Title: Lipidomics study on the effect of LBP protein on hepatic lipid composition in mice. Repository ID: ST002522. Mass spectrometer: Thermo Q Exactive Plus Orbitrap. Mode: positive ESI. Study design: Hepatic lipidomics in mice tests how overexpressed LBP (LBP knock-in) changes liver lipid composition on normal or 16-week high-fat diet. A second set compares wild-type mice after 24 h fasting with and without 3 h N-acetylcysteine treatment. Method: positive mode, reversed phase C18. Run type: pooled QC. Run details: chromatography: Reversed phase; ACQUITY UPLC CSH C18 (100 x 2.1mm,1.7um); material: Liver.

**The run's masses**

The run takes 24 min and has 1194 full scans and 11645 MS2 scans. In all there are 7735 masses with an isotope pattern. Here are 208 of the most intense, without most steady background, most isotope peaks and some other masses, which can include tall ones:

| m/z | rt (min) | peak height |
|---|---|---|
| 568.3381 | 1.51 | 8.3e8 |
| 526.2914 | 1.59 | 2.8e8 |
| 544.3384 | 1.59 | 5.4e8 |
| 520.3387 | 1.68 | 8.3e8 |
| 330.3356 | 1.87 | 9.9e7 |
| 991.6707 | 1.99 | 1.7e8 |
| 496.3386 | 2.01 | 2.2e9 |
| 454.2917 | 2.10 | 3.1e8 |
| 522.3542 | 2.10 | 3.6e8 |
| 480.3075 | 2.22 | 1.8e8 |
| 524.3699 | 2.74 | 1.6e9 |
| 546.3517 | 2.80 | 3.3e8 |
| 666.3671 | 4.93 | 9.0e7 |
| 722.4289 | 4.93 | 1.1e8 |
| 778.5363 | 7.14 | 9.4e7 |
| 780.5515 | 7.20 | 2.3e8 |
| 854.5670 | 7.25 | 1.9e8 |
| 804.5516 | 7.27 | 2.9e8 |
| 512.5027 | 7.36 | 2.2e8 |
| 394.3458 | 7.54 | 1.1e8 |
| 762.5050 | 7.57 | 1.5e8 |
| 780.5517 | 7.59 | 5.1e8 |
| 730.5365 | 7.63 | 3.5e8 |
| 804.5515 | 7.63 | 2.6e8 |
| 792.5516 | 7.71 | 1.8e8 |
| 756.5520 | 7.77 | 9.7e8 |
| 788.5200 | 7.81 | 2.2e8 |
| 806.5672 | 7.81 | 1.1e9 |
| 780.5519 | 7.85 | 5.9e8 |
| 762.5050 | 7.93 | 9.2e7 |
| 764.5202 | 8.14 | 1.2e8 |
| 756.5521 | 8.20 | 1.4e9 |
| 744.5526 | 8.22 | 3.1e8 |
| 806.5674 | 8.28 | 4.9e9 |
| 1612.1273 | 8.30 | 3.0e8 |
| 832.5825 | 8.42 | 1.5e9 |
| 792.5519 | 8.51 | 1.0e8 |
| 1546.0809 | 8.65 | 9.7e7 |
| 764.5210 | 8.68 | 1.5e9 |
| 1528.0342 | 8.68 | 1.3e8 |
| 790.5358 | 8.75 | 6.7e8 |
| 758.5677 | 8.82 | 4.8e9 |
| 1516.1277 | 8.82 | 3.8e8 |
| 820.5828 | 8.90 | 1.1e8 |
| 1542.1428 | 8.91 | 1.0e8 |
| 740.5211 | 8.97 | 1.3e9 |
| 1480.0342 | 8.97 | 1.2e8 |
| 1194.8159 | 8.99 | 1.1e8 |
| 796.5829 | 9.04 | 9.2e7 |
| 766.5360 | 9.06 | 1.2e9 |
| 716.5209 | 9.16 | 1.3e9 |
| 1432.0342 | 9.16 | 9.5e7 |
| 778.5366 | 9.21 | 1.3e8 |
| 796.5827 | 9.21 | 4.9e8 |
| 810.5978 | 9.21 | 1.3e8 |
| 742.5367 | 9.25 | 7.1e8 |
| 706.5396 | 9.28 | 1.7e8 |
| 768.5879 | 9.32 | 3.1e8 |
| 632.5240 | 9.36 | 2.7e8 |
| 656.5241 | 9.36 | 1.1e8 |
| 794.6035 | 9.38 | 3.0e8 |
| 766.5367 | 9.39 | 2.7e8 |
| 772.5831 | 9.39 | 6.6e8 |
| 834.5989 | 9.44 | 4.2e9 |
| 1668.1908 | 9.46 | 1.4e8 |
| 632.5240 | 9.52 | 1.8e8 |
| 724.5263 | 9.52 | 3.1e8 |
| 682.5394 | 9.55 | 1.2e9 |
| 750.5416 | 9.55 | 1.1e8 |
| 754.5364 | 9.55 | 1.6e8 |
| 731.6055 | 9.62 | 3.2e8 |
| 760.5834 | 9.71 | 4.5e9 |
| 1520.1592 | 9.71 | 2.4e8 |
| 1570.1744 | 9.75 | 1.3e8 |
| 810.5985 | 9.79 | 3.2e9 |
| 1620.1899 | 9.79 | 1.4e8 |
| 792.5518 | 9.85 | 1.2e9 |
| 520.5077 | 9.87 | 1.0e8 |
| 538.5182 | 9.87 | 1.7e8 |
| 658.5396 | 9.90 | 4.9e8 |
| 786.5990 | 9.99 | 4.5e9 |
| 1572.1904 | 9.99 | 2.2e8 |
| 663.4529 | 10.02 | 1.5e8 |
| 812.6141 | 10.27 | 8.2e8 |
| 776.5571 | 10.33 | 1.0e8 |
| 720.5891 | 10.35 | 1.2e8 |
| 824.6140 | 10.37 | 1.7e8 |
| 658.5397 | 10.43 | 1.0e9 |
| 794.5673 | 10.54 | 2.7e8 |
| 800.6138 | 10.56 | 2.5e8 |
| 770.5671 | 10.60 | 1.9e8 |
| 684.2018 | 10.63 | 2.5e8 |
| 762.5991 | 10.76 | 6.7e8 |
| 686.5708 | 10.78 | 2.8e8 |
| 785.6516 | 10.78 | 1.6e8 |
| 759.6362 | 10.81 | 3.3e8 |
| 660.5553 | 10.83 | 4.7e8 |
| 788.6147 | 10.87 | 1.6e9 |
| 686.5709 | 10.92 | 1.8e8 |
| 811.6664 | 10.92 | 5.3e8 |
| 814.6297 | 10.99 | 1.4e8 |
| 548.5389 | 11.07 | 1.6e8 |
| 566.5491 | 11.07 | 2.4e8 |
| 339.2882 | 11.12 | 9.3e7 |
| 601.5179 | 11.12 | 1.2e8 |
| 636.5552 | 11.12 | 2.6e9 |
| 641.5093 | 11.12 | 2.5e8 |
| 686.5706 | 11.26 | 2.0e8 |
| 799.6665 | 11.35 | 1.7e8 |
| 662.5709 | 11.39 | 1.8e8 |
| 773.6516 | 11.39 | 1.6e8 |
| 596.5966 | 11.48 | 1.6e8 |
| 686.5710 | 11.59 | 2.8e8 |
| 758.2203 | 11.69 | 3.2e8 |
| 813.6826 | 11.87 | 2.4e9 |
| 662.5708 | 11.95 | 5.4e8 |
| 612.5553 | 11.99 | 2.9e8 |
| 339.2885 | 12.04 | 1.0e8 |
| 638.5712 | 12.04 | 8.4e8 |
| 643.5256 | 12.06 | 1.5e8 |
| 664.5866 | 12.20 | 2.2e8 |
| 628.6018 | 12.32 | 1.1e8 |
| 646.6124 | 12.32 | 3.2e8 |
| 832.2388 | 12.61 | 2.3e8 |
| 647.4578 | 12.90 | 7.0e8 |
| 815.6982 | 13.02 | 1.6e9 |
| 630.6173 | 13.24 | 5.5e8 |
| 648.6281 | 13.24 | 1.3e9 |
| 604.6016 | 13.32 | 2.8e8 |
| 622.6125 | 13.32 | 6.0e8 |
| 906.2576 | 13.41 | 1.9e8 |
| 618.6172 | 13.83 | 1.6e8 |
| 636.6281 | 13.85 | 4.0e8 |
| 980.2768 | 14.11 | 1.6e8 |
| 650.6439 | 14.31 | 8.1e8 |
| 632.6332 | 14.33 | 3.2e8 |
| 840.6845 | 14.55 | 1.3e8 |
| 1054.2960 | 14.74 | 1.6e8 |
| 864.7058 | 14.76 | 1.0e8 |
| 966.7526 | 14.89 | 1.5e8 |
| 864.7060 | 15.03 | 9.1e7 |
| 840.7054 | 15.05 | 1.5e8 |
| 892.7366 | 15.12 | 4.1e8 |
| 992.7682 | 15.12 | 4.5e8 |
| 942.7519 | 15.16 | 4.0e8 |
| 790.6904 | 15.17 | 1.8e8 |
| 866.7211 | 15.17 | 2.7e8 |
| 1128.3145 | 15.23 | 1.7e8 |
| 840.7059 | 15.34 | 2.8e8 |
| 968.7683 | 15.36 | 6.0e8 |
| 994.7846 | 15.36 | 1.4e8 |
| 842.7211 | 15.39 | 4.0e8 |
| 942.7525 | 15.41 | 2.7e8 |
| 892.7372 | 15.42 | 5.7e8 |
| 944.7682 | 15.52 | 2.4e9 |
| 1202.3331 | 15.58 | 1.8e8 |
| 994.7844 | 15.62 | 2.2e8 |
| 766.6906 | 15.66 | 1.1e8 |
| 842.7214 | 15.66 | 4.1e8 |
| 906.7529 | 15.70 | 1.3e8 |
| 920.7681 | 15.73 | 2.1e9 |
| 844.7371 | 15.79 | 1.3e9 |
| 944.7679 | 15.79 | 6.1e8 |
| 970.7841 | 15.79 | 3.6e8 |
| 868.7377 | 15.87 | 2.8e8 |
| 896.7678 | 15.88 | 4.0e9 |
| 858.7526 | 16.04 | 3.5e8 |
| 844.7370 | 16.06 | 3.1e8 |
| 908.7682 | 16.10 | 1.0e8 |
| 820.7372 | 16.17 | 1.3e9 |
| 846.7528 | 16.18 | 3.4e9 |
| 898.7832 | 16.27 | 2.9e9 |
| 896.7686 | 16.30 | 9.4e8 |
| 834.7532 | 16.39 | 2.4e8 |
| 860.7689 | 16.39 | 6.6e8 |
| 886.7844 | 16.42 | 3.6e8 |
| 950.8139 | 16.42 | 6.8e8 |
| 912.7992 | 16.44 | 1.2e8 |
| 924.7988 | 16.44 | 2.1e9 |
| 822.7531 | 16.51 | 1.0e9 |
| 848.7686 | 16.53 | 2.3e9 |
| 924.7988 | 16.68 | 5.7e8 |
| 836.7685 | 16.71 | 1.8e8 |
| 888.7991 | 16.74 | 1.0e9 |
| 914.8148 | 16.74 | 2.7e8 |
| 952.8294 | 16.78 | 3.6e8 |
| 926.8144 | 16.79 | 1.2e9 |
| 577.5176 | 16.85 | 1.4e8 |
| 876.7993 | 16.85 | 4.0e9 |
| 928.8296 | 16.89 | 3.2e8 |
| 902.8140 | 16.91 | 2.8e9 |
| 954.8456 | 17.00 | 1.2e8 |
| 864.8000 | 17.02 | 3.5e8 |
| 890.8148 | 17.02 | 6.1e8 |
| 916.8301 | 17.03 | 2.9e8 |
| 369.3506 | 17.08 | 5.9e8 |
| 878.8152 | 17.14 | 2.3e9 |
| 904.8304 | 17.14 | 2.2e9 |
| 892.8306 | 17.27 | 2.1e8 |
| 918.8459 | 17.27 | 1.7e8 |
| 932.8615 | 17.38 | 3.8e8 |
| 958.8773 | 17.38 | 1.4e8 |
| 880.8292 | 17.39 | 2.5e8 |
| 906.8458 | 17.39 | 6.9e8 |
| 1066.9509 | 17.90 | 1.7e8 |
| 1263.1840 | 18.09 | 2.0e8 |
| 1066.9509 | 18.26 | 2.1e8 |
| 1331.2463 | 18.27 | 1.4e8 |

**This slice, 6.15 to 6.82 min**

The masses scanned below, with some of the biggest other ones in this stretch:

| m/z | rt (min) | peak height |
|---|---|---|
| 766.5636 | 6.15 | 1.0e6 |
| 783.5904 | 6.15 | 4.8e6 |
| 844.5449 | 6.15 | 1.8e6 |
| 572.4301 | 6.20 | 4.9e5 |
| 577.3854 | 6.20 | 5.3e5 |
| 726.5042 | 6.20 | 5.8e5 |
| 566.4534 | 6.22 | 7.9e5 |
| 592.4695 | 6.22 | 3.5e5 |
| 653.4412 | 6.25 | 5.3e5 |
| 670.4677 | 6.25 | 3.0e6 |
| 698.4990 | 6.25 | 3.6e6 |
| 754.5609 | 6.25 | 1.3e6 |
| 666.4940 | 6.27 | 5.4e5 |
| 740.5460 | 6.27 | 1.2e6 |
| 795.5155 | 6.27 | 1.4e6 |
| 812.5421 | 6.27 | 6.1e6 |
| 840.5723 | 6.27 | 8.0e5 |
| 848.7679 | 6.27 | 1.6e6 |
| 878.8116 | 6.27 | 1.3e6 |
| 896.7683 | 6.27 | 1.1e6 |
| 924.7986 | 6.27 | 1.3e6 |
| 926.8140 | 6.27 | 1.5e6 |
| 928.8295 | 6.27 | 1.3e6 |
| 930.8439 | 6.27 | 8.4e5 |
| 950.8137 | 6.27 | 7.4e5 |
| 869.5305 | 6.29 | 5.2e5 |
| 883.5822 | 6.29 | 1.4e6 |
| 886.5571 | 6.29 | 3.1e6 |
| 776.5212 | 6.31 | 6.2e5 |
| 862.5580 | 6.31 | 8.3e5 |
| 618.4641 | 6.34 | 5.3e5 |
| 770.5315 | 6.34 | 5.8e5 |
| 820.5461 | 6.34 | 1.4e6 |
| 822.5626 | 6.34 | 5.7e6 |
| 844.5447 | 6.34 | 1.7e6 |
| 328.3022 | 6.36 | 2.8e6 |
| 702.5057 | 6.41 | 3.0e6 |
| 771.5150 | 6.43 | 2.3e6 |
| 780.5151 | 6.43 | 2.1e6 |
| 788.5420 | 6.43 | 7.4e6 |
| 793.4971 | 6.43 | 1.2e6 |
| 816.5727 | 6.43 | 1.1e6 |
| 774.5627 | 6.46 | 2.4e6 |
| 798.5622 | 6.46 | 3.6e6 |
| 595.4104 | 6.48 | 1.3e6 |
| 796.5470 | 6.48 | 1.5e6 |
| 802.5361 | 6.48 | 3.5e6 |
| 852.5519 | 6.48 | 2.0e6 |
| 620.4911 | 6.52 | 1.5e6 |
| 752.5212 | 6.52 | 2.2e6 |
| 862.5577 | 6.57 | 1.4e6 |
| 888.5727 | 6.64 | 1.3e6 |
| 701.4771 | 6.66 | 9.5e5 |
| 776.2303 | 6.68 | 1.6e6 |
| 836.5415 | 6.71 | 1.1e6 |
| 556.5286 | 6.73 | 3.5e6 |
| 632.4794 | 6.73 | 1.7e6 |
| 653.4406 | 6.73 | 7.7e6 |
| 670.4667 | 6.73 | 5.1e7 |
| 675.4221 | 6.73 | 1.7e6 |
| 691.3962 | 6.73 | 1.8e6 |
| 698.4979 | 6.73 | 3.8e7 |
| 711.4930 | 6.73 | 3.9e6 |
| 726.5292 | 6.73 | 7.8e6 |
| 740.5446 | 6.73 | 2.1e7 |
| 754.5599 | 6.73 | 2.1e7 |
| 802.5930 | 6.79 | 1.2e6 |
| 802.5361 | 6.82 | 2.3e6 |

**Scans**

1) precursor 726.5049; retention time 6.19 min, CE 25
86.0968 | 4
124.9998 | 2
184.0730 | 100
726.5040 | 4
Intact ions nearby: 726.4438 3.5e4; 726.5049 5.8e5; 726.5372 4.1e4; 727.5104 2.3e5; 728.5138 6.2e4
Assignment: C40H73NO8P+; most likely C40H72NO8P as [M+H]+. No structure assigned. (p = 1.00). Likely class: Glycerophospholipids.
Annotated peaks: m/z 86.0968 C5H12N+; m/z 184.0730 C5H15NO4P+; m/z 726.5040 C40H73NO8P+ precursor

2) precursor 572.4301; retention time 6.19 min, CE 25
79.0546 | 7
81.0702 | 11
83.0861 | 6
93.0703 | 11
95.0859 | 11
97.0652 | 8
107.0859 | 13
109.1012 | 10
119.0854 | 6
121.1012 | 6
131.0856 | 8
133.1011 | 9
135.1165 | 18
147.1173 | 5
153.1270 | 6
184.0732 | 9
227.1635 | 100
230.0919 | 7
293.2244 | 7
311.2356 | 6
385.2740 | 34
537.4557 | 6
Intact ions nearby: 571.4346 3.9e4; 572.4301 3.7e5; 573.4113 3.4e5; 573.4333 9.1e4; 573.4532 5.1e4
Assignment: Composition C35H58NO5+; not identified further.

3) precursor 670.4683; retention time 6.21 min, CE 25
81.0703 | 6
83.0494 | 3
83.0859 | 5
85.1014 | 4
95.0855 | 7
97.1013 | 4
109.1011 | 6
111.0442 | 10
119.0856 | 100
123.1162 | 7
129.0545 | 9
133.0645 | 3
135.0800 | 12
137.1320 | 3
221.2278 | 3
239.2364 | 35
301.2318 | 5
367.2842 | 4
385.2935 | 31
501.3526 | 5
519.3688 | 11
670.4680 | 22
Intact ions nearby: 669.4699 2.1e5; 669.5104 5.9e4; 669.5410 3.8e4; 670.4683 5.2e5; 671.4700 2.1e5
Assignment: C40H64NO7+; most likely C40H60O7 as [M+NH4]+. No structure assigned. (p = 0.78).
Annotated peaks: m/z 81.0703 C6H9+; m/z 83.0859 C6H11+; m/z 85.1014 C6H13+; m/z 95.0855 C7H11+; m/z 97.1013 C7H13+; m/z 109.1011 C8H13+; m/z 111.0442 C6H7O2+; m/z 119.0856 C9H11+; m/z 123.1162 C9H15+; m/z 129.0545 C6H9O3+; m/z 135.0800 C9H11O+; m/z 239.2364 C16H31O+; m/z 367.2842 C22H39O4+; m/z 519.3688 C31H51O6+; m/z 670.4680 C40H64NO7+ precursor

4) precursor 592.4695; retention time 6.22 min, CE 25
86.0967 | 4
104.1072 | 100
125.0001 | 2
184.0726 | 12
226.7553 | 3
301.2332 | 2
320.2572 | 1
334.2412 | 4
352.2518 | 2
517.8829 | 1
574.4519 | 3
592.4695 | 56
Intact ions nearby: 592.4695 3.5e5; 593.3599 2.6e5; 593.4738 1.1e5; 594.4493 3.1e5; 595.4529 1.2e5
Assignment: [M+H]+ of LPC O-24:1, C32H66NO6P. (p = 0.94).
Annotated peaks: m/z 86.0967 C5H12N+; m/z 104.1072 C5H14NO+; m/z 592.4695 C32H67NO6P+ precursor

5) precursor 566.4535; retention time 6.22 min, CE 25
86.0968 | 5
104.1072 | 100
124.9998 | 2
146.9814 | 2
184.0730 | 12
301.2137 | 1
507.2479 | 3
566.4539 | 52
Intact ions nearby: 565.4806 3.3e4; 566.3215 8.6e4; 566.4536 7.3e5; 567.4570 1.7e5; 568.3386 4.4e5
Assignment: Composition C30H65NO6P+; not identified further. (p = 0.99). Likely class: Glycerophospholipids.
Annotated peaks: m/z 86.0968 C5H12N+; m/z 104.1072 C5H14NO+; m/z 184.0730 C5H15NO4P+; m/z 566.4539 C30H65NO6P+ precursor

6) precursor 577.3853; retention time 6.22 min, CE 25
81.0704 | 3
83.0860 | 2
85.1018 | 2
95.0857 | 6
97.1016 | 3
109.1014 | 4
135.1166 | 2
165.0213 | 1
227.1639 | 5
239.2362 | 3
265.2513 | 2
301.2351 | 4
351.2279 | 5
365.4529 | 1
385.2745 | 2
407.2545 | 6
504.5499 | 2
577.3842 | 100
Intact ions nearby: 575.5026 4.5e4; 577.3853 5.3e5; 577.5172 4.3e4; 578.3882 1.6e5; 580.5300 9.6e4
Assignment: Ion formula probably C35H54NaO5+.
Annotated peaks: m/z 81.0704 C6H9+; m/z 83.0860 C6H11+; m/z 85.1018 C6H13+; m/z 95.0857 C7H11+; m/z 97.1016 C7H13+; m/z 109.1014 C8H13+; m/z 135.1166 C10H15+; m/z 227.1639 C13H23O3+; m/z 265.2513 C16H34NaO+; m/z 385.2745 C25H37O3+; m/z 407.2545 C25H36NaO3+; m/z 577.3842 C35H54NaO5+ precursor

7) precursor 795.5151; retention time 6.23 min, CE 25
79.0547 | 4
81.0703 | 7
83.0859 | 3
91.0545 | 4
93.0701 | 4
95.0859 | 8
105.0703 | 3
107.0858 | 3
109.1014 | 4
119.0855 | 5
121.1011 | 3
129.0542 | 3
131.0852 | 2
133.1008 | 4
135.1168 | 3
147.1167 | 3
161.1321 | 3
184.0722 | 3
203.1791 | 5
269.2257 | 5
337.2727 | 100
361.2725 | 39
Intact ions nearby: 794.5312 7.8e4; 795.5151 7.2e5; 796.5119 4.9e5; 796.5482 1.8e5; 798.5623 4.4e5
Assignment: Composition C44H76O10P+; not identified further.

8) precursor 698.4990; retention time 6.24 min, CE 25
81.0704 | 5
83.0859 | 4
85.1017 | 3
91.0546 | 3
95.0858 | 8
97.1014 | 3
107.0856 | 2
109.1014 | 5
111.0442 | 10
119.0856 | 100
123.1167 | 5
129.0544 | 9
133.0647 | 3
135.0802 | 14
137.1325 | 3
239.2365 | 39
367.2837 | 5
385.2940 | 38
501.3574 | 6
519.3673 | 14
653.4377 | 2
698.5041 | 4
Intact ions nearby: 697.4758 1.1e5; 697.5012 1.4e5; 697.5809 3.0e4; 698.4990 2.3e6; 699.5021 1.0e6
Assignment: Small ions: 119.0856 C9H11+, 111.0442 C6H7O2+, 109.1014 C8H13+, 95.0858 C7H11+. Ranked ion formulas (unconfirmed): C42H68NO7+ 0.46.

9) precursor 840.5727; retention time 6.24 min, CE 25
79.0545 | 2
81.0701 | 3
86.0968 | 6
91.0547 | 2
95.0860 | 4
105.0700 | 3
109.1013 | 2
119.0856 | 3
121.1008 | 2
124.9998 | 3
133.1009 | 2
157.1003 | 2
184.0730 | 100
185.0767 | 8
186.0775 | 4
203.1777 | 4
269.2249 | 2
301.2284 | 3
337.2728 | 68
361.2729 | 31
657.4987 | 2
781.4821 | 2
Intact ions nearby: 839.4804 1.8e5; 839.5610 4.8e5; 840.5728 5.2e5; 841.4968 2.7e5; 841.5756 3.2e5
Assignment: C46H83NO10P+; most likely C46H82NO10P as [M+H]+. No structure assigned. (p = 0.92). Likely class: Glycerophospholipids.
Annotated peaks: m/z 86.0968 C5H12N+; m/z 95.0860 C7H11+; m/z 184.0730 C5H15NO4P+; m/z 337.2728 C21H37O3+; m/z 361.2729 C23H37O3+

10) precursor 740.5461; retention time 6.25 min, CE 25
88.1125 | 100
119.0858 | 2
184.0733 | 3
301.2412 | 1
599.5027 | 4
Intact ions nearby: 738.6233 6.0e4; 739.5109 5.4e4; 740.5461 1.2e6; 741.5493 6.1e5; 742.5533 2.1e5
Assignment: Small ions: 88.1125 C5H14N+. Ranked ion formulas (unconfirmed): C45H74NO7+ 0.41.

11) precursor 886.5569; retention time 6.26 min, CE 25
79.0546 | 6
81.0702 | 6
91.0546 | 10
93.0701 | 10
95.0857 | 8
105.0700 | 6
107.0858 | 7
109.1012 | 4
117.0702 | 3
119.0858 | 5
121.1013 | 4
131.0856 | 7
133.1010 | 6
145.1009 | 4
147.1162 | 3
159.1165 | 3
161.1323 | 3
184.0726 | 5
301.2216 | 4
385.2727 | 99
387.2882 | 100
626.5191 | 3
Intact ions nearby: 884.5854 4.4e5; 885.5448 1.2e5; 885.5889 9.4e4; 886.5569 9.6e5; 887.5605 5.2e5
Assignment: Composition C50H81NO10P+; not identified further. (p = 0.99). Likely class: Glycerophospholipids.
Annotated peaks: m/z 79.0546 C6H7+; m/z 81.0702 C6H9+; m/z 91.0546 C7H7+; m/z 93.0701 C7H9+; m/z 95.0857 C7H11+; m/z 105.0700 C8H9+; m/z 107.0858 C8H11+; m/z 119.0858 C9H11+; m/z 131.0856 C10H11+; m/z 133.1010 C10H13+

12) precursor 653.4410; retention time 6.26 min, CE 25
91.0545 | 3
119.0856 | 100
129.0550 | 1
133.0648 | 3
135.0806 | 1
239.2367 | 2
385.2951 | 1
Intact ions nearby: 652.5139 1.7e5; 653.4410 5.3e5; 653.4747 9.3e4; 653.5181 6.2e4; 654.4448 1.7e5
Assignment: Elutes with scan 3, and together they fit one molecule, C40H60O7, as [M+NH4]+ there and [M+H]+ here. That would make the ion C40H61O7+.
Annotated peaks: m/z 119.0856 C9H11+

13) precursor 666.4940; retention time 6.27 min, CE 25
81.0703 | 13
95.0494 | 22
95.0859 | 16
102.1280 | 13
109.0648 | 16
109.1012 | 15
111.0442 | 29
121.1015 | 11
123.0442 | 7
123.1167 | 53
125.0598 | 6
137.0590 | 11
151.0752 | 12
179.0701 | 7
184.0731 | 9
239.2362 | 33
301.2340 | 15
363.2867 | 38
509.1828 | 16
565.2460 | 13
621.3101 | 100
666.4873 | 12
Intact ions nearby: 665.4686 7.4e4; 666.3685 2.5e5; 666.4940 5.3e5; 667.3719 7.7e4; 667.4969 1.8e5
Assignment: Small ions: 125.0598 C7H9O2+, 123.1167 C9H15+, 123.0442 C7H7O2+, 121.1015 C9H13+, 111.0442 C6H7O2+, 109.1012 C8H13+, 109.0648 C7H9O+, 102.1280 C6H16N+, 95.0859 C7H11+, 95.0494 C6H7O+, 81.0703 C6H9+.

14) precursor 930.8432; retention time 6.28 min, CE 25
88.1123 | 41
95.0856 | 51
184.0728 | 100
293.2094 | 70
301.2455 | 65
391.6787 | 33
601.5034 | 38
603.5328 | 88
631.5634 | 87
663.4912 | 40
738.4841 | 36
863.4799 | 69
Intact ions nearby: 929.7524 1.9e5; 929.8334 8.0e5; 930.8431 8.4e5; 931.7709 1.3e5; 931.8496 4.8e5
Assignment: Precursor ion composition C59H112NO6+; no structure assigned.
Annotated peaks: m/z 88.1123 C5H14N+; m/z 95.0856 C7H11+

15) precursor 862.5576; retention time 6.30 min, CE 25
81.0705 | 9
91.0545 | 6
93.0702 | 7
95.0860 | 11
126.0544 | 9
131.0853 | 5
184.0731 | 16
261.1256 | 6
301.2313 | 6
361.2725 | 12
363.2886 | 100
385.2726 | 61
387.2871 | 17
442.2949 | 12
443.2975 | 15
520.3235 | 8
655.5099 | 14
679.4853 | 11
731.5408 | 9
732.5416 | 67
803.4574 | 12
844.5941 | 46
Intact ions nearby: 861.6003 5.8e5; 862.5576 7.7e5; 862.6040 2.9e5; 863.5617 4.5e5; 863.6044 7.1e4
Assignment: C48H81NO10P+; most likely C48H80NO10P as [M+H]+. No structure assigned. (p = 0.84).
Annotated peaks: m/z 81.0705 C6H9+; m/z 91.0545 C7H7+; m/z 93.0702 C7H9+; m/z 95.0860 C7H11+; m/z 126.0544 C6H8NO2+; m/z 131.0853 C10H11+; m/z 184.0731 C5H15NO4P+; m/z 261.1256 C12H22O4P+; m/z 363.2886 C23H39O3+; m/z 385.2726 C18H42O6P+; m/z 520.3235 C22H51NO10P+; m/z 679.4853 C43H68O4P+; m/z 731.5408 C44H76O6P+

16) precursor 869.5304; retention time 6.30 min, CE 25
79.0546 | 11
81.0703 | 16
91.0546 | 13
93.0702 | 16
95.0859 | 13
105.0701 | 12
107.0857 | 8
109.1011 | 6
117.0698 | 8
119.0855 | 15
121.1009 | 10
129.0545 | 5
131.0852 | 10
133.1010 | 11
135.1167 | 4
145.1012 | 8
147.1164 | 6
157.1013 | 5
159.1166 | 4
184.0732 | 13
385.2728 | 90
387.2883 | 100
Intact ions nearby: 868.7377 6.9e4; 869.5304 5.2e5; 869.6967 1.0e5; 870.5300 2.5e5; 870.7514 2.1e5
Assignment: Ion formula probably C50H78O10P+.
Annotated peaks: m/z 79.0546 C6H7+; m/z 81.0703 C6H9+; m/z 91.0546 C7H7+; m/z 93.0702 C7H9+; m/z 95.0859 C7H11+; m/z 105.0701 C8H9+; m/z 107.0857 C8H11+; m/z 109.1011 C8H13+; m/z 117.0698 C9H9+; m/z 119.0855 C9H11+; m/z 121.1009 C9H13+; m/z 129.0545 C6H9O3+; m/z 131.0852 C10H11+; m/z 133.1010 C10H13+; m/z 135.1167 C10H15+; m/z 145.1012 C11H13+; m/z 147.1164 C11H15+; m/z 157.1013 C12H13+; m/z 159.1166 C12H15+; m/z 387.2883 C25H39O3+

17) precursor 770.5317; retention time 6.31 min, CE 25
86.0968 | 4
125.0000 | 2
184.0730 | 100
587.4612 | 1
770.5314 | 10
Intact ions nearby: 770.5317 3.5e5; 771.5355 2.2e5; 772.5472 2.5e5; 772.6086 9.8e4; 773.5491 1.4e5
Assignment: Probably PC 34:4;O, C42H76NO9P, as [M+H]+. (p = 0.81).
Annotated peaks: m/z 86.0968 C5H12N+; m/z 184.0730 C5H15NO4P+; m/z 770.5314 C42H77NO9P+ precursor

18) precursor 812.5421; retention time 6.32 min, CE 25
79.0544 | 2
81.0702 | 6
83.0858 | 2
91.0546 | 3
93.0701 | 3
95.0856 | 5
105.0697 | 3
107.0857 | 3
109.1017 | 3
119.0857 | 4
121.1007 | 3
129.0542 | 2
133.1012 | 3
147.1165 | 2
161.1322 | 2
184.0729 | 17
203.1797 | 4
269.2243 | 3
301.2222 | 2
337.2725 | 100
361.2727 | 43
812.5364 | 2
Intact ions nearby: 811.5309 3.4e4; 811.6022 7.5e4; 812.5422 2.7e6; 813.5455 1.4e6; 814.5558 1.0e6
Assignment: Composition C44H79NO10P+; not identified further.

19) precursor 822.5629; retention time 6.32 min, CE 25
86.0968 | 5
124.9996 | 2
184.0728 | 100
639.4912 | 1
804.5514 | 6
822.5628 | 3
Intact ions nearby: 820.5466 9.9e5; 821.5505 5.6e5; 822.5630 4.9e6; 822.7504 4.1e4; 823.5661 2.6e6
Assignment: Probably PC 38:6;O, C46H80NO9P, as [M+H]+. (p = 0.88).
Annotated peaks: m/z 86.0968 C5H12N+; m/z 184.0728 C5H15NO4P+; m/z 822.5628 C46H81NO9P+ precursor

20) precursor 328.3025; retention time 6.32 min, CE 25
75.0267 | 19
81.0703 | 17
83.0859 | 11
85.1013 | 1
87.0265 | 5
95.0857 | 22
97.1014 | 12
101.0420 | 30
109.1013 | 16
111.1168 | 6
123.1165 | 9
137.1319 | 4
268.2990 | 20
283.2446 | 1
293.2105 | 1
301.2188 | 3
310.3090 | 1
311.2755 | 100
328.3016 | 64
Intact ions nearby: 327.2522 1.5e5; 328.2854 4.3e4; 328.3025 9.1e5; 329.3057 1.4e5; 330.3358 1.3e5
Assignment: Small ions: 123.1165 C9H15+, 111.1168 C8H15+, 109.1013 C8H13+, 97.1014 C7H13+, 95.0857 C7H11+, 83.0859 C6H11+, 81.0703 C6H9+.

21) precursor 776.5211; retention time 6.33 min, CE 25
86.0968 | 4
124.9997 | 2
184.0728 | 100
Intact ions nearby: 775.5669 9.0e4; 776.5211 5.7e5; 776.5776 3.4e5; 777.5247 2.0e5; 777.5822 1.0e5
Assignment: C44H75NO8P+; most likely C44H74NO8P as [M+H]+. No structure assigned. (p = 0.98).
Annotated peaks: m/z 86.0968 C5H12N+; m/z 184.0728 C5H15NO4P+

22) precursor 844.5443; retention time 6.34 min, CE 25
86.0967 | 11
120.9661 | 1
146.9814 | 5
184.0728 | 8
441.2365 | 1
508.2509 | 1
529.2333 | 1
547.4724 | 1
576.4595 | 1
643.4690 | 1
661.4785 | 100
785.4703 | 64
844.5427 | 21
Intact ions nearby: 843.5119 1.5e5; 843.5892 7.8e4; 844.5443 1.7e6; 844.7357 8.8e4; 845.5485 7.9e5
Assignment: Elutes with scan 19, and the two masses fit one molecule, C46H80NO9P, as [M+H]+ there and [M+Na]+ here. Probably PC 38:6;O, C46H80NO9P, as [M+Na]+. (p = 0.80).
Annotated peaks: m/z 86.0967 C5H12N+; m/z 146.9814 C2H5NaO4P+; m/z 844.5427 C46H80NNaO9P+ precursor

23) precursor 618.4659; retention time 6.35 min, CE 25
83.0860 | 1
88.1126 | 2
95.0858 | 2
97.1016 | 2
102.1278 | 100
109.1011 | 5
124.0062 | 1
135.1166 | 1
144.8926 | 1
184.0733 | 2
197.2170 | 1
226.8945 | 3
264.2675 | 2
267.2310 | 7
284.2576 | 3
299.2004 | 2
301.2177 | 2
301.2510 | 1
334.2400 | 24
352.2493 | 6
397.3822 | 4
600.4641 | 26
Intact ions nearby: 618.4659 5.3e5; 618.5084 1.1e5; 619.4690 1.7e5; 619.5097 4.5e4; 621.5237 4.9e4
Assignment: Small ions: 109.1011 C8H13+, 102.1278 C6H16N+.

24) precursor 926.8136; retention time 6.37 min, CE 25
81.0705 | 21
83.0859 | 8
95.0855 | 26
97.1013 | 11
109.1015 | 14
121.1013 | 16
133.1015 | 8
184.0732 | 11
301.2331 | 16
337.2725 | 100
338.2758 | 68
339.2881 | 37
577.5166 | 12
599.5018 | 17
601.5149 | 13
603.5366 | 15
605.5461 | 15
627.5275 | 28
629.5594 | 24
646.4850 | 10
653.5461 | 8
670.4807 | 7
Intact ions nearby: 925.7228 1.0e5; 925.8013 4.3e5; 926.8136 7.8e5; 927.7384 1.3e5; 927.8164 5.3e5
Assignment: Ion formula probably C59H108NO6+.

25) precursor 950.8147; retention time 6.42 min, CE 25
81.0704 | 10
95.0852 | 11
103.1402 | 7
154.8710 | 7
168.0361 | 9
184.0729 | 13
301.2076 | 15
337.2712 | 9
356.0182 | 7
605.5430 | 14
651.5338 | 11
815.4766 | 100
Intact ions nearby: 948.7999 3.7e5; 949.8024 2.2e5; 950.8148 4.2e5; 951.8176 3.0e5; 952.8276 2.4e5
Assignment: Ion formula probably C61H108NO6+. Much of the strong signal is not assigned to this ion.

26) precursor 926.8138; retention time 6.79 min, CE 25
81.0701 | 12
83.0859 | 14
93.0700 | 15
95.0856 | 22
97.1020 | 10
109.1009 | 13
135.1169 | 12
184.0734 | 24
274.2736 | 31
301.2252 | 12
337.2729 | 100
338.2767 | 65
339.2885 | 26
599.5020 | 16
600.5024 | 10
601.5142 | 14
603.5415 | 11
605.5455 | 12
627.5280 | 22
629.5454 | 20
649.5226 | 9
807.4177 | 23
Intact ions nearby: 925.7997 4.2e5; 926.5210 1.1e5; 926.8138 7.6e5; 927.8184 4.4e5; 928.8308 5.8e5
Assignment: Ion formula probably C59H108NO6+. (p = 0.75). Likely class: Glycerolipids.
Annotated peaks: m/z 81.0701 C6H9+; m/z 83.0859 C6H11+; m/z 93.0700 C7H9+; m/z 95.0856 C7H11+; m/z 97.1020 C7H13+; m/z 109.1009 C8H13+; m/z 135.1169 C10H15+; m/z 274.2736 C16H36NO2+; m/z 337.2729 C21H37O3+; m/z 339.2885 C21H39O3+; m/z 599.5020 C39H67O4+; m/z 600.5024 C38H66NO4+

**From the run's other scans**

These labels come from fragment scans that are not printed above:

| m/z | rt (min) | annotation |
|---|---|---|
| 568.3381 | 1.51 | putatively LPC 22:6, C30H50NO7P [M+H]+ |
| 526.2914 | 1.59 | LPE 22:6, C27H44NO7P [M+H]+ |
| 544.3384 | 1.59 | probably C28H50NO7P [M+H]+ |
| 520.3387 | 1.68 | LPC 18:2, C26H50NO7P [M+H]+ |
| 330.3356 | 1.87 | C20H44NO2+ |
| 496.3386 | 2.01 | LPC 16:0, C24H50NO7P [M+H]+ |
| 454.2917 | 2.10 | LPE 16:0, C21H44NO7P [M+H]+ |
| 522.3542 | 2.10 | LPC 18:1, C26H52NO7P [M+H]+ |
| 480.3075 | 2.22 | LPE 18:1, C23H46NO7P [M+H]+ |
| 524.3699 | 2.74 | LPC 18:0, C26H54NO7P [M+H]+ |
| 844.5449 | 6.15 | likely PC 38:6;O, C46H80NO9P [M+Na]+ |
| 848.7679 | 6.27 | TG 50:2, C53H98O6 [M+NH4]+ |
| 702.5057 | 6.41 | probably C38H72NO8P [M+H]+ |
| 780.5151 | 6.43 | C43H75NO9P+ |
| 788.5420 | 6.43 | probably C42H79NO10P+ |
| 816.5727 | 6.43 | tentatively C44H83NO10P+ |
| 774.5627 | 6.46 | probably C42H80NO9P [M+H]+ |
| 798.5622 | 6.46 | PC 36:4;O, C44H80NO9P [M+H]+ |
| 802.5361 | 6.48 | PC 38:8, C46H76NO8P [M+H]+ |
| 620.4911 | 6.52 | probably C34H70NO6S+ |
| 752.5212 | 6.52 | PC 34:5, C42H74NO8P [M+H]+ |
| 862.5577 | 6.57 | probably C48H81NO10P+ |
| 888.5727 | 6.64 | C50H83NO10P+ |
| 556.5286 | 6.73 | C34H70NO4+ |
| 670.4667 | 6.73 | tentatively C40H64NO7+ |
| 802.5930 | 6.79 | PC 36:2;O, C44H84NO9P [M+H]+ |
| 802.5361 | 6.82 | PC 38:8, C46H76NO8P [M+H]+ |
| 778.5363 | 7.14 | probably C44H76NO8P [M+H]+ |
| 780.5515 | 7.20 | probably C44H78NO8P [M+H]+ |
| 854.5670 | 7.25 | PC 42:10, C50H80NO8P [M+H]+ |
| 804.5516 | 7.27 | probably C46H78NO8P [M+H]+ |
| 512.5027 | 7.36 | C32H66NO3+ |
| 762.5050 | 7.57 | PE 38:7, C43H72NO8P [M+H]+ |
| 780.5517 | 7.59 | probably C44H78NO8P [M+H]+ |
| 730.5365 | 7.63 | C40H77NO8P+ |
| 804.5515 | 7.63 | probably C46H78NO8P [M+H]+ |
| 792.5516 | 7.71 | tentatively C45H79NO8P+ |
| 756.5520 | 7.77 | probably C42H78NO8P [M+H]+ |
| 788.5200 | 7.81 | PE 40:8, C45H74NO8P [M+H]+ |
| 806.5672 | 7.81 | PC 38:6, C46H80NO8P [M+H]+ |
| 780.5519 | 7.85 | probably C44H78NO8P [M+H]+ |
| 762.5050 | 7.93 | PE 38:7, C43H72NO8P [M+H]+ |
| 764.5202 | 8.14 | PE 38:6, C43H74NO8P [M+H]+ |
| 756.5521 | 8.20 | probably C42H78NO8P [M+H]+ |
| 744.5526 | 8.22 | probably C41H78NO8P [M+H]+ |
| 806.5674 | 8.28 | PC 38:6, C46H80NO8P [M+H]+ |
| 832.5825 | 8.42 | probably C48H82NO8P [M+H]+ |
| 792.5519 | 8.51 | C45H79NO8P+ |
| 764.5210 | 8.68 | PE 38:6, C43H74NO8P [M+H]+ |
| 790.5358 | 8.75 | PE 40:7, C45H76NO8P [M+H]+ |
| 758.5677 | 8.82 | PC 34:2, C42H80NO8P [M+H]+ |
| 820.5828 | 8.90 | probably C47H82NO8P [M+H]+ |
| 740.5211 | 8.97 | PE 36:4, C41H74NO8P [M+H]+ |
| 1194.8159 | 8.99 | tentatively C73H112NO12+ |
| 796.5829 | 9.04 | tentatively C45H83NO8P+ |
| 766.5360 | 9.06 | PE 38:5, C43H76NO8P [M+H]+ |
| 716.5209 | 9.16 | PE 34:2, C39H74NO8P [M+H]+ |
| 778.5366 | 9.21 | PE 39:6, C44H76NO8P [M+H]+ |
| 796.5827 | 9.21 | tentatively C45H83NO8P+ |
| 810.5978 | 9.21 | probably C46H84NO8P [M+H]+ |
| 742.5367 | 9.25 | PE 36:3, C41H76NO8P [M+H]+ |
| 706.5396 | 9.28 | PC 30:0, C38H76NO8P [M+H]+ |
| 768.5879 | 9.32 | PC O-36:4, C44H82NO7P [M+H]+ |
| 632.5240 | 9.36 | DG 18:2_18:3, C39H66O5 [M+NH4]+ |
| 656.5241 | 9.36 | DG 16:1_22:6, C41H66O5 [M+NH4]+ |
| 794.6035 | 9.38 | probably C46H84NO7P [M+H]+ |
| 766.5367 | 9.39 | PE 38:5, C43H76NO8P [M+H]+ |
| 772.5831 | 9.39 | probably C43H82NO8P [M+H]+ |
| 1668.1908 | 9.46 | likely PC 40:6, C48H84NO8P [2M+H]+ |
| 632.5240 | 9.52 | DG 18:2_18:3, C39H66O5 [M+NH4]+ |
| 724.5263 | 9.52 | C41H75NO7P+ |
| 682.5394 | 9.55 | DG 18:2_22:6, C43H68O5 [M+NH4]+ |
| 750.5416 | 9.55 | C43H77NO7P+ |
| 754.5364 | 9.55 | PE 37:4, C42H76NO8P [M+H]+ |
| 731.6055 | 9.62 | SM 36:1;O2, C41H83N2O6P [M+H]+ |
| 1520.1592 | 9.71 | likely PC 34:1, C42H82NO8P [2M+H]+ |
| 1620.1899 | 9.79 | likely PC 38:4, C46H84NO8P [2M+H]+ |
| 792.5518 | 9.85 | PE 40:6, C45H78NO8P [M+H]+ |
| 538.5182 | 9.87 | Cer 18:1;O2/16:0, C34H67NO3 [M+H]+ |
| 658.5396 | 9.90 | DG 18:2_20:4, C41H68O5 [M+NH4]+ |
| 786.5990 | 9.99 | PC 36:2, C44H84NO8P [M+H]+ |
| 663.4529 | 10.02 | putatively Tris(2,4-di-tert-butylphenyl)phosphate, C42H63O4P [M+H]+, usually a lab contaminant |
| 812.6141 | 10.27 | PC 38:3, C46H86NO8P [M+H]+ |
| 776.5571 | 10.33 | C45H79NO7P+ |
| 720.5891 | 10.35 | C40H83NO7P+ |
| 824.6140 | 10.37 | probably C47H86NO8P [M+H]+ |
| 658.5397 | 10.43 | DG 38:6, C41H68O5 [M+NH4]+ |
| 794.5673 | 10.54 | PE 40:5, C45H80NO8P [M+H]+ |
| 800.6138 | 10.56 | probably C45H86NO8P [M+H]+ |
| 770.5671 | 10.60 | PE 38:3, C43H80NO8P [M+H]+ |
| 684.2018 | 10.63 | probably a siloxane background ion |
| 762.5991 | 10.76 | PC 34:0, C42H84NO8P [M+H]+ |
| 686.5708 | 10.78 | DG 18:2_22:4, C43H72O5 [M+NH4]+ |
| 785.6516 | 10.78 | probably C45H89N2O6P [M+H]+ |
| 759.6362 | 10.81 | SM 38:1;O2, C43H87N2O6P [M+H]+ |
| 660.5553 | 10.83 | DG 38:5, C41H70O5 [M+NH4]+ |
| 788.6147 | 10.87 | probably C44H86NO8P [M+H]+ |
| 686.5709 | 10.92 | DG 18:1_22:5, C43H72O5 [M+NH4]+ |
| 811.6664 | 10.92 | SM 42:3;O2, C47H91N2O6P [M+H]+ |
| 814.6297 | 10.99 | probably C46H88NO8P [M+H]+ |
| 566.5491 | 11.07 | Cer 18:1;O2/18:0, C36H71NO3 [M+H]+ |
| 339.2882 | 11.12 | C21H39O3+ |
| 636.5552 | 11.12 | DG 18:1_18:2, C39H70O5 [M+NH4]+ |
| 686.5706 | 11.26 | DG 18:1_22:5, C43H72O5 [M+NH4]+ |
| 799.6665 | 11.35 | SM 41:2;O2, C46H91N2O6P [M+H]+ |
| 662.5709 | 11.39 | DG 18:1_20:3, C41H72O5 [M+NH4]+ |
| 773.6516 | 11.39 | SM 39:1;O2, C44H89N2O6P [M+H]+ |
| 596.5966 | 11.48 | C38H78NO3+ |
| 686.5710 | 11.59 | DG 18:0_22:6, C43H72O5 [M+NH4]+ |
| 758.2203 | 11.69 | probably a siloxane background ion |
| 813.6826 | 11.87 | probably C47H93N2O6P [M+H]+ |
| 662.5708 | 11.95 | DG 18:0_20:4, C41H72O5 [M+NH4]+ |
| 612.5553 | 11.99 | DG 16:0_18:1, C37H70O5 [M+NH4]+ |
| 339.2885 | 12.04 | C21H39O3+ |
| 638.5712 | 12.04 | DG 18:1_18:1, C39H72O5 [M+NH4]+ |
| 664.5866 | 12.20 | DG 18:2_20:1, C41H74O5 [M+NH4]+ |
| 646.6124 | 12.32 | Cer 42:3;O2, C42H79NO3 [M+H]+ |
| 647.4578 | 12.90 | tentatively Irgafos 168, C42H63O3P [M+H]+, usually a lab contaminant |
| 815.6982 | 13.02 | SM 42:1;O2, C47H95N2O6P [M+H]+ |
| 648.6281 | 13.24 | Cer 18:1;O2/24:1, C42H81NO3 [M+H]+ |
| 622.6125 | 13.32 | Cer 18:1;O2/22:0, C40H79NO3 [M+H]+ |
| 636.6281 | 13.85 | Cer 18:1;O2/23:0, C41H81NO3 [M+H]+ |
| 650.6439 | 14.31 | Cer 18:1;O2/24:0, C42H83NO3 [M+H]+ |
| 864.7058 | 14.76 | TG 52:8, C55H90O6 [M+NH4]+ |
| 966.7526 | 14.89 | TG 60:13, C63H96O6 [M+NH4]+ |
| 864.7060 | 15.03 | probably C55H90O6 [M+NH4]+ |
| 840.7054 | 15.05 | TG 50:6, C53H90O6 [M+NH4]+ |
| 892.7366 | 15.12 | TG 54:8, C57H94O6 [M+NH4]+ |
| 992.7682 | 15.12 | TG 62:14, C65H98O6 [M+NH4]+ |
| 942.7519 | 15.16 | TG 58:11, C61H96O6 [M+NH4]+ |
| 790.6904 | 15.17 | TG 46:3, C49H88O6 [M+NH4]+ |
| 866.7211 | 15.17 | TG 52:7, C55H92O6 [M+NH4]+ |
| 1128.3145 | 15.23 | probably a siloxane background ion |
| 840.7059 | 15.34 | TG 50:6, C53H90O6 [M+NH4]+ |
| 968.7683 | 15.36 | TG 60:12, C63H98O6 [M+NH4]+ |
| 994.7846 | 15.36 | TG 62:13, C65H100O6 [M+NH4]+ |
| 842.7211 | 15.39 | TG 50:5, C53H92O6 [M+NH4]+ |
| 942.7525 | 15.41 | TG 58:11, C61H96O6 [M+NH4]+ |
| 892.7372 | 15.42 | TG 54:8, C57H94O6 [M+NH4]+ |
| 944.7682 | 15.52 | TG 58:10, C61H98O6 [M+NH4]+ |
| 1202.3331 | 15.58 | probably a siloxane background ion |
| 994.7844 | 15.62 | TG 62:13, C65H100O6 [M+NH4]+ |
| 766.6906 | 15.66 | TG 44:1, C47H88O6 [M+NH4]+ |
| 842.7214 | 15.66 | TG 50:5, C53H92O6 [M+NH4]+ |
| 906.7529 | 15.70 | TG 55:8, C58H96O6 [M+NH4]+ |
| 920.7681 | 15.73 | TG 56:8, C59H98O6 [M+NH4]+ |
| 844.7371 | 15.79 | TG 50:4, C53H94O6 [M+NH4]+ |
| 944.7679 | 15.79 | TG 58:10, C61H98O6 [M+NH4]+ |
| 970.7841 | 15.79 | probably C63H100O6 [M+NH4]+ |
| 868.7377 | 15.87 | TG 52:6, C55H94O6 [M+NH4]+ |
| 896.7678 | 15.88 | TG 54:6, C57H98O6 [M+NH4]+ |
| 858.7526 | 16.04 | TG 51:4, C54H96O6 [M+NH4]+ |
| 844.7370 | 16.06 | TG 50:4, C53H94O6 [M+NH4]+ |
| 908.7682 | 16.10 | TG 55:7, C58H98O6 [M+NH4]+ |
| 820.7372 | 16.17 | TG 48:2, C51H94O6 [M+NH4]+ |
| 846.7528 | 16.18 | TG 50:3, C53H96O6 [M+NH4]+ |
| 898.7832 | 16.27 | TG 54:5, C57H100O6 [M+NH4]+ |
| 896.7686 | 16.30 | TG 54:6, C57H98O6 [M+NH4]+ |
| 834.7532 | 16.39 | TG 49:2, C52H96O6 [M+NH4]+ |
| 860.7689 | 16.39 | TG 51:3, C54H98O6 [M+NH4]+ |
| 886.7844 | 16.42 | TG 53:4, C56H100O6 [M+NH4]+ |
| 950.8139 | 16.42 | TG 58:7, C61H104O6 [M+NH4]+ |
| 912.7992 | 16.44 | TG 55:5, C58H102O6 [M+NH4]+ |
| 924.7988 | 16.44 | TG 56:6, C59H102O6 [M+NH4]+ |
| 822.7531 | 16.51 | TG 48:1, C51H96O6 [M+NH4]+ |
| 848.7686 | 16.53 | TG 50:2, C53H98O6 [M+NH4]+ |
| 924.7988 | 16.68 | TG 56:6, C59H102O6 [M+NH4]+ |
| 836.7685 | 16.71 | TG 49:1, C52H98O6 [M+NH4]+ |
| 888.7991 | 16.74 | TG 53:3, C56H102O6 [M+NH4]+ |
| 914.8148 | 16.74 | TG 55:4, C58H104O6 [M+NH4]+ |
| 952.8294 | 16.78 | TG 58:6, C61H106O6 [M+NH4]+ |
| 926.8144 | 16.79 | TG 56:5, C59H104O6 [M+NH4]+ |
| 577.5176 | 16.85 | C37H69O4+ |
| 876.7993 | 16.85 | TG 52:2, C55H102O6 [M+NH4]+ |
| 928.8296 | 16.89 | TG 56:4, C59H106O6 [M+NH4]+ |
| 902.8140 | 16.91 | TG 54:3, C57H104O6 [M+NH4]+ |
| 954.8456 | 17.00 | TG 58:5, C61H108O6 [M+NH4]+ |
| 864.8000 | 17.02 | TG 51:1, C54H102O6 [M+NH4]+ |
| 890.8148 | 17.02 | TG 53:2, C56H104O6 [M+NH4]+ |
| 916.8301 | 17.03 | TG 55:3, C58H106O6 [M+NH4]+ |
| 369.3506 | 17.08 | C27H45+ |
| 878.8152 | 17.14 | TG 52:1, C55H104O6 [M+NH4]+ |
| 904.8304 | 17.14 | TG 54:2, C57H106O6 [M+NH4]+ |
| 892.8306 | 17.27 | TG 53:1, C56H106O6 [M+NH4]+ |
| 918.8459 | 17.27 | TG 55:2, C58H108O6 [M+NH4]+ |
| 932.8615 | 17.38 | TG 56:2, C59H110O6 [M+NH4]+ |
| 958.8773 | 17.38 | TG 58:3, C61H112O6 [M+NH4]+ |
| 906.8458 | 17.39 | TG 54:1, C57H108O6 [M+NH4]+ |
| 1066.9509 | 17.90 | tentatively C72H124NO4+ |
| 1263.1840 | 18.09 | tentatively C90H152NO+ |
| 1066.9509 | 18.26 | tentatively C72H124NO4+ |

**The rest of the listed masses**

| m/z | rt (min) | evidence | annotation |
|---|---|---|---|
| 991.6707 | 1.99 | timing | probably [2M+H]+ of the molecule that gives 496.3386 (LPC 16:0) |
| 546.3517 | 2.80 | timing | probably [M+Na]+ of the molecule that gives 524.3699 (LPC 18:0) |
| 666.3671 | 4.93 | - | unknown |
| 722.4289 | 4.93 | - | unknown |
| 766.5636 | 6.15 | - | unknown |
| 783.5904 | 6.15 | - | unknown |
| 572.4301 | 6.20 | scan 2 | probably C35H58NO5+ |
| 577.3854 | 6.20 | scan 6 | tentatively C35H54NaO5+ |
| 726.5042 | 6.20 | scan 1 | probably C40H72NO8P [M+H]+ |
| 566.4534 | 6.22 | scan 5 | C30H65NO6P+ |
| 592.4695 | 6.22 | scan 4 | LPC O-24:1, C32H66NO6P [M+H]+ |
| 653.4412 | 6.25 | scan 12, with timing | probably [M+H]+ of the molecule that gives 670.4677 (C40H60O7) |
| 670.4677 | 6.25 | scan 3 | probably C40H60O7 [M+NH4]+ |
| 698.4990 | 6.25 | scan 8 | unknown |
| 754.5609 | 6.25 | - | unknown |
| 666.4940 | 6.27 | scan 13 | unknown |
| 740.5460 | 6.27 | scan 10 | unknown |
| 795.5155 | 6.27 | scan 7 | probably C44H76O10P+ |
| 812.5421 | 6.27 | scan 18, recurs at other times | probably C44H79NO10P+ (perhaps background, or a peak's tail) |
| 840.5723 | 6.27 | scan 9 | probably C46H82NO10P [M+H]+ |
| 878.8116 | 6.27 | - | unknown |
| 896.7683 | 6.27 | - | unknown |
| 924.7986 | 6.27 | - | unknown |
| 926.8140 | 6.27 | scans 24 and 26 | tentatively C59H108NO6+ |
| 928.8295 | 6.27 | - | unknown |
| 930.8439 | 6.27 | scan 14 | C59H112NO6+ |
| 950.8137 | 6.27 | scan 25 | tentatively C61H108NO6+ (the spectrum may be mixed) |
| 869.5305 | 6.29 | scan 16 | tentatively C50H78O10P+ |
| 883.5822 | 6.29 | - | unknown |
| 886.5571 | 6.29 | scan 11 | C50H81NO10P+ |
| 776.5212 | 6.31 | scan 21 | probably C44H74NO8P [M+H]+ |
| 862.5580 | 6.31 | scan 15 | probably C48H80NO10P [M+H]+ |
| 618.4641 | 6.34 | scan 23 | unknown |
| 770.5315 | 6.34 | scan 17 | likely PC 34:4;O, C42H76NO9P [M+H]+ |
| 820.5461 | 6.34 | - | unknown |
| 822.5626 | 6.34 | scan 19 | likely PC 38:6;O, C46H80NO9P [M+H]+ |
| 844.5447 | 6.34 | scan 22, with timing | probably [M+Na]+ of the molecule that gives 822.5626 (likely PC 38:6;O) |
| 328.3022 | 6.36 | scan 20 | unknown |
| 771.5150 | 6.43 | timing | probably [M+H]+ of the molecule that gives 788.5420 (C42H75O10P) |
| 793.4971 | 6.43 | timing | probably [M+Na]+ of the molecule that gives 788.5420 (C42H75O10P) |
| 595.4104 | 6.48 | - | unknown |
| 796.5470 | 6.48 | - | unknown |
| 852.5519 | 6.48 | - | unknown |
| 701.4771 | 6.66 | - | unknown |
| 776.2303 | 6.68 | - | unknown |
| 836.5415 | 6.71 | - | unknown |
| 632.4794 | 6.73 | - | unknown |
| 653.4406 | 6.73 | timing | probably [M+H]+ of the molecule that gives 670.4667 (tentatively C40H60O7) |
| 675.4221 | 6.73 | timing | probably [M+Na]+ of the molecule that gives 670.4667 (tentatively C40H60O7) |
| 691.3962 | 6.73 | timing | probably [M+K]+ of the molecule that gives 670.4667 (tentatively C40H60O7) |
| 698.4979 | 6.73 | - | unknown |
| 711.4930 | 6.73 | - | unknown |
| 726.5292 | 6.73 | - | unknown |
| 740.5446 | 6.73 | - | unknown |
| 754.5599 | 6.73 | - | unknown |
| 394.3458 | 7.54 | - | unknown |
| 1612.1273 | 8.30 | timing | probably [2M+H]+ of the molecule that gives 806.5674 (PC 38:6) |
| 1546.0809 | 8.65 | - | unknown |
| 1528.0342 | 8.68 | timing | probably [2M+H]+ of the molecule that gives 764.5210 (PE 38:6) |
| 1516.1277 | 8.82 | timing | probably [2M+H]+ of the molecule that gives 758.5677 (PC 34:2) |
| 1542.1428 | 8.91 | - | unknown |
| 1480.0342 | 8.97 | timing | probably [2M+H]+ of the molecule that gives 740.5211 (PE 36:4) |
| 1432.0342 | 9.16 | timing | probably [2M+H]+ of the molecule that gives 716.5209 (PE 34:2) |
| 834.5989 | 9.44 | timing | probably [M+H]+ of the molecule that gives 1668.1908 (likely PC 40:6) |
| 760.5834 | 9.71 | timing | probably [M+H]+ of the molecule that gives 1520.1592 (likely PC 34:1) |
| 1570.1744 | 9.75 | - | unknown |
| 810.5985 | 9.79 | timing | probably [M+H]+ of the molecule that gives 1620.1899 (likely PC 38:4) |
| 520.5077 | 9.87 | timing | probably [M+H-H2O]+ of the molecule that gives 538.5182 (Cer 18:1;O2/16:0) |
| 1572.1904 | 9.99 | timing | probably [2M+H]+ of the molecule that gives 786.5990 (PC 36:2) |
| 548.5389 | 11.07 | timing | probably [M+H-H2O]+ of the molecule that gives 566.5491 (Cer 18:1;O2/18:0) |
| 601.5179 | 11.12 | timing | probably [M+H-H2O]+ of the molecule that gives 636.5552 (DG 18:1_18:2) |
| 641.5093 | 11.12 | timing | probably [M+Na]+ of the molecule that gives 636.5552 (DG 18:1_18:2) |
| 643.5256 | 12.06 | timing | probably [M+Na]+ of the molecule that gives 638.5712 (DG 18:1_18:1) |
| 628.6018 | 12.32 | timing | probably [M+H-H2O]+ of the molecule that gives 646.6124 (Cer 42:3;O2) |
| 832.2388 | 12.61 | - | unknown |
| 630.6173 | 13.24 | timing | probably [M+H-H2O]+ of the molecule that gives 648.6281 (Cer 18:1;O2/24:1) |
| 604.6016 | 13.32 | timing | probably [M+H-H2O]+ of the molecule that gives 622.6125 (Cer 18:1;O2/22:0) |
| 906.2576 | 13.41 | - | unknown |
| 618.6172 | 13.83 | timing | probably [M+H-H2O]+ of the molecule that gives 636.6281 (Cer 18:1;O2/23:0) |
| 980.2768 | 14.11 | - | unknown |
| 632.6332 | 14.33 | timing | probably [M+H-H2O]+ of the molecule that gives 650.6439 (Cer 18:1;O2/24:0) |
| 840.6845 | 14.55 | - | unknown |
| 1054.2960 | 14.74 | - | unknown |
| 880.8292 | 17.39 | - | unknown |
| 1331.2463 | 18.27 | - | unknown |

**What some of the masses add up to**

- At 2.01 min, 2 masses probably come from one molecule, LPC 16:0 (C24H50NO7P): 496.3386 [M+H]+ and 991.6707 [2M+H]+.
- At 2.74 min, 2 masses probably come from one molecule, LPC 18:0 (C26H54NO7P): 524.3699 [M+H]+ and 546.3517 [M+Na]+.
- At 6.25 min, 2 masses probably come from one molecule, C40H60O7: 670.4677 [M+NH4]+ and 653.4412 [M+H]+.
- At 6.34 min, 2 masses probably come from one molecule, likely PC 38:6;O (C46H80NO9P): 822.5626 [M+H]+ and 844.5447 [M+Na]+.
- At 6.43 min, 3 masses probably come from one molecule, C42H75O10P: 788.5420 [M+NH4]+, 771.5150 [M+H]+ and 793.4971 [M+Na]+.
- At 6.73 min, 4 masses probably come from one molecule, C40H60O7: 670.4667 [M+NH4]+, 653.4406 [M+H]+, 675.4221 [M+Na]+ and 691.3962 [M+K]+.
- At 8.28 min, 2 masses probably come from one molecule, PC 38:6 (C46H80NO8P): 806.5674 [M+H]+ and 1612.1273 [2M+H]+.
- At 8.68 min, 2 masses probably come from one molecule, PE 38:6 (C43H74NO8P): 764.5210 [M+H]+ and 1528.0342 [2M+H]+.
- At 8.82 min, 2 masses probably come from one molecule, PC 34:2 (C42H80NO8P): 758.5677 [M+H]+ and 1516.1277 [2M+H]+.
- At 8.97 min, 2 masses probably come from one molecule, PE 36:4 (C41H74NO8P): 740.5211 [M+H]+ and 1480.0342 [2M+H]+.
- At 9.16 min, 2 masses probably come from one molecule, PE 34:2 (C39H74NO8P): 716.5209 [M+H]+ and 1432.0342 [2M+H]+.
- At 9.46 min, 2 masses probably come from one molecule, likely PC 40:6 (C48H84NO8P): 1668.1908 [2M+H]+ and 834.5989 [M+H]+.
- At 9.71 min, 2 masses probably come from one molecule, likely PC 34:1 (C42H82NO8P): 1520.1592 [2M+H]+ and 760.5834 [M+H]+.
- At 9.79 min, 2 masses probably come from one molecule, likely PC 38:4 (C46H84NO8P): 1620.1899 [2M+H]+ and 810.5985 [M+H]+.
- At 9.87 min, 2 masses probably come from one molecule, Cer 18:1;O2/16:0 (C34H67NO3): 538.5182 [M+H]+ and 520.5077 [M+H-H2O]+.
- At 9.99 min, 2 masses probably come from one molecule, PC 36:2 (C44H84NO8P): 786.5990 [M+H]+ and 1572.1904 [2M+H]+.
- At 11.07 min, 2 masses probably come from one molecule, Cer 18:1;O2/18:0 (C36H71NO3): 566.5491 [M+H]+ and 548.5389 [M+H-H2O]+.
- At 11.12 min, 3 masses probably come from one molecule, DG 18:1_18:2 (C39H70O5): 636.5552 [M+NH4]+, 641.5093 [M+Na]+ and 601.5179 [M+H-H2O]+.
- At 12.04 min, 2 masses probably come from one molecule, DG 18:1_18:1 (C39H72O5): 638.5712 [M+NH4]+ and 643.5256 [M+Na]+.
- At 12.32 min, 2 masses probably come from one molecule, Cer 42:3;O2 (C42H79NO3): 646.6124 [M+H]+ and 628.6018 [M+H-H2O]+.
- At 13.24 min, 2 masses probably come from one molecule, Cer 18:1;O2/24:1 (C42H81NO3): 648.6281 [M+H]+ and 630.6173 [M+H-H2O]+.
- At 13.32 min, 2 masses probably come from one molecule, Cer 18:1;O2/22:0 (C40H79NO3): 622.6125 [M+H]+ and 604.6016 [M+H-H2O]+.
- At 13.85 min, 2 masses probably come from one molecule, Cer 18:1;O2/23:0 (C41H81NO3): 636.6281 [M+H]+ and 618.6172 [M+H-H2O]+.
- At 14.31 min, 2 masses probably come from one molecule, Cer 18:1;O2/24:0 (C42H83NO3): 650.6439 [M+H]+ and 632.6332 [M+H-H2O]+.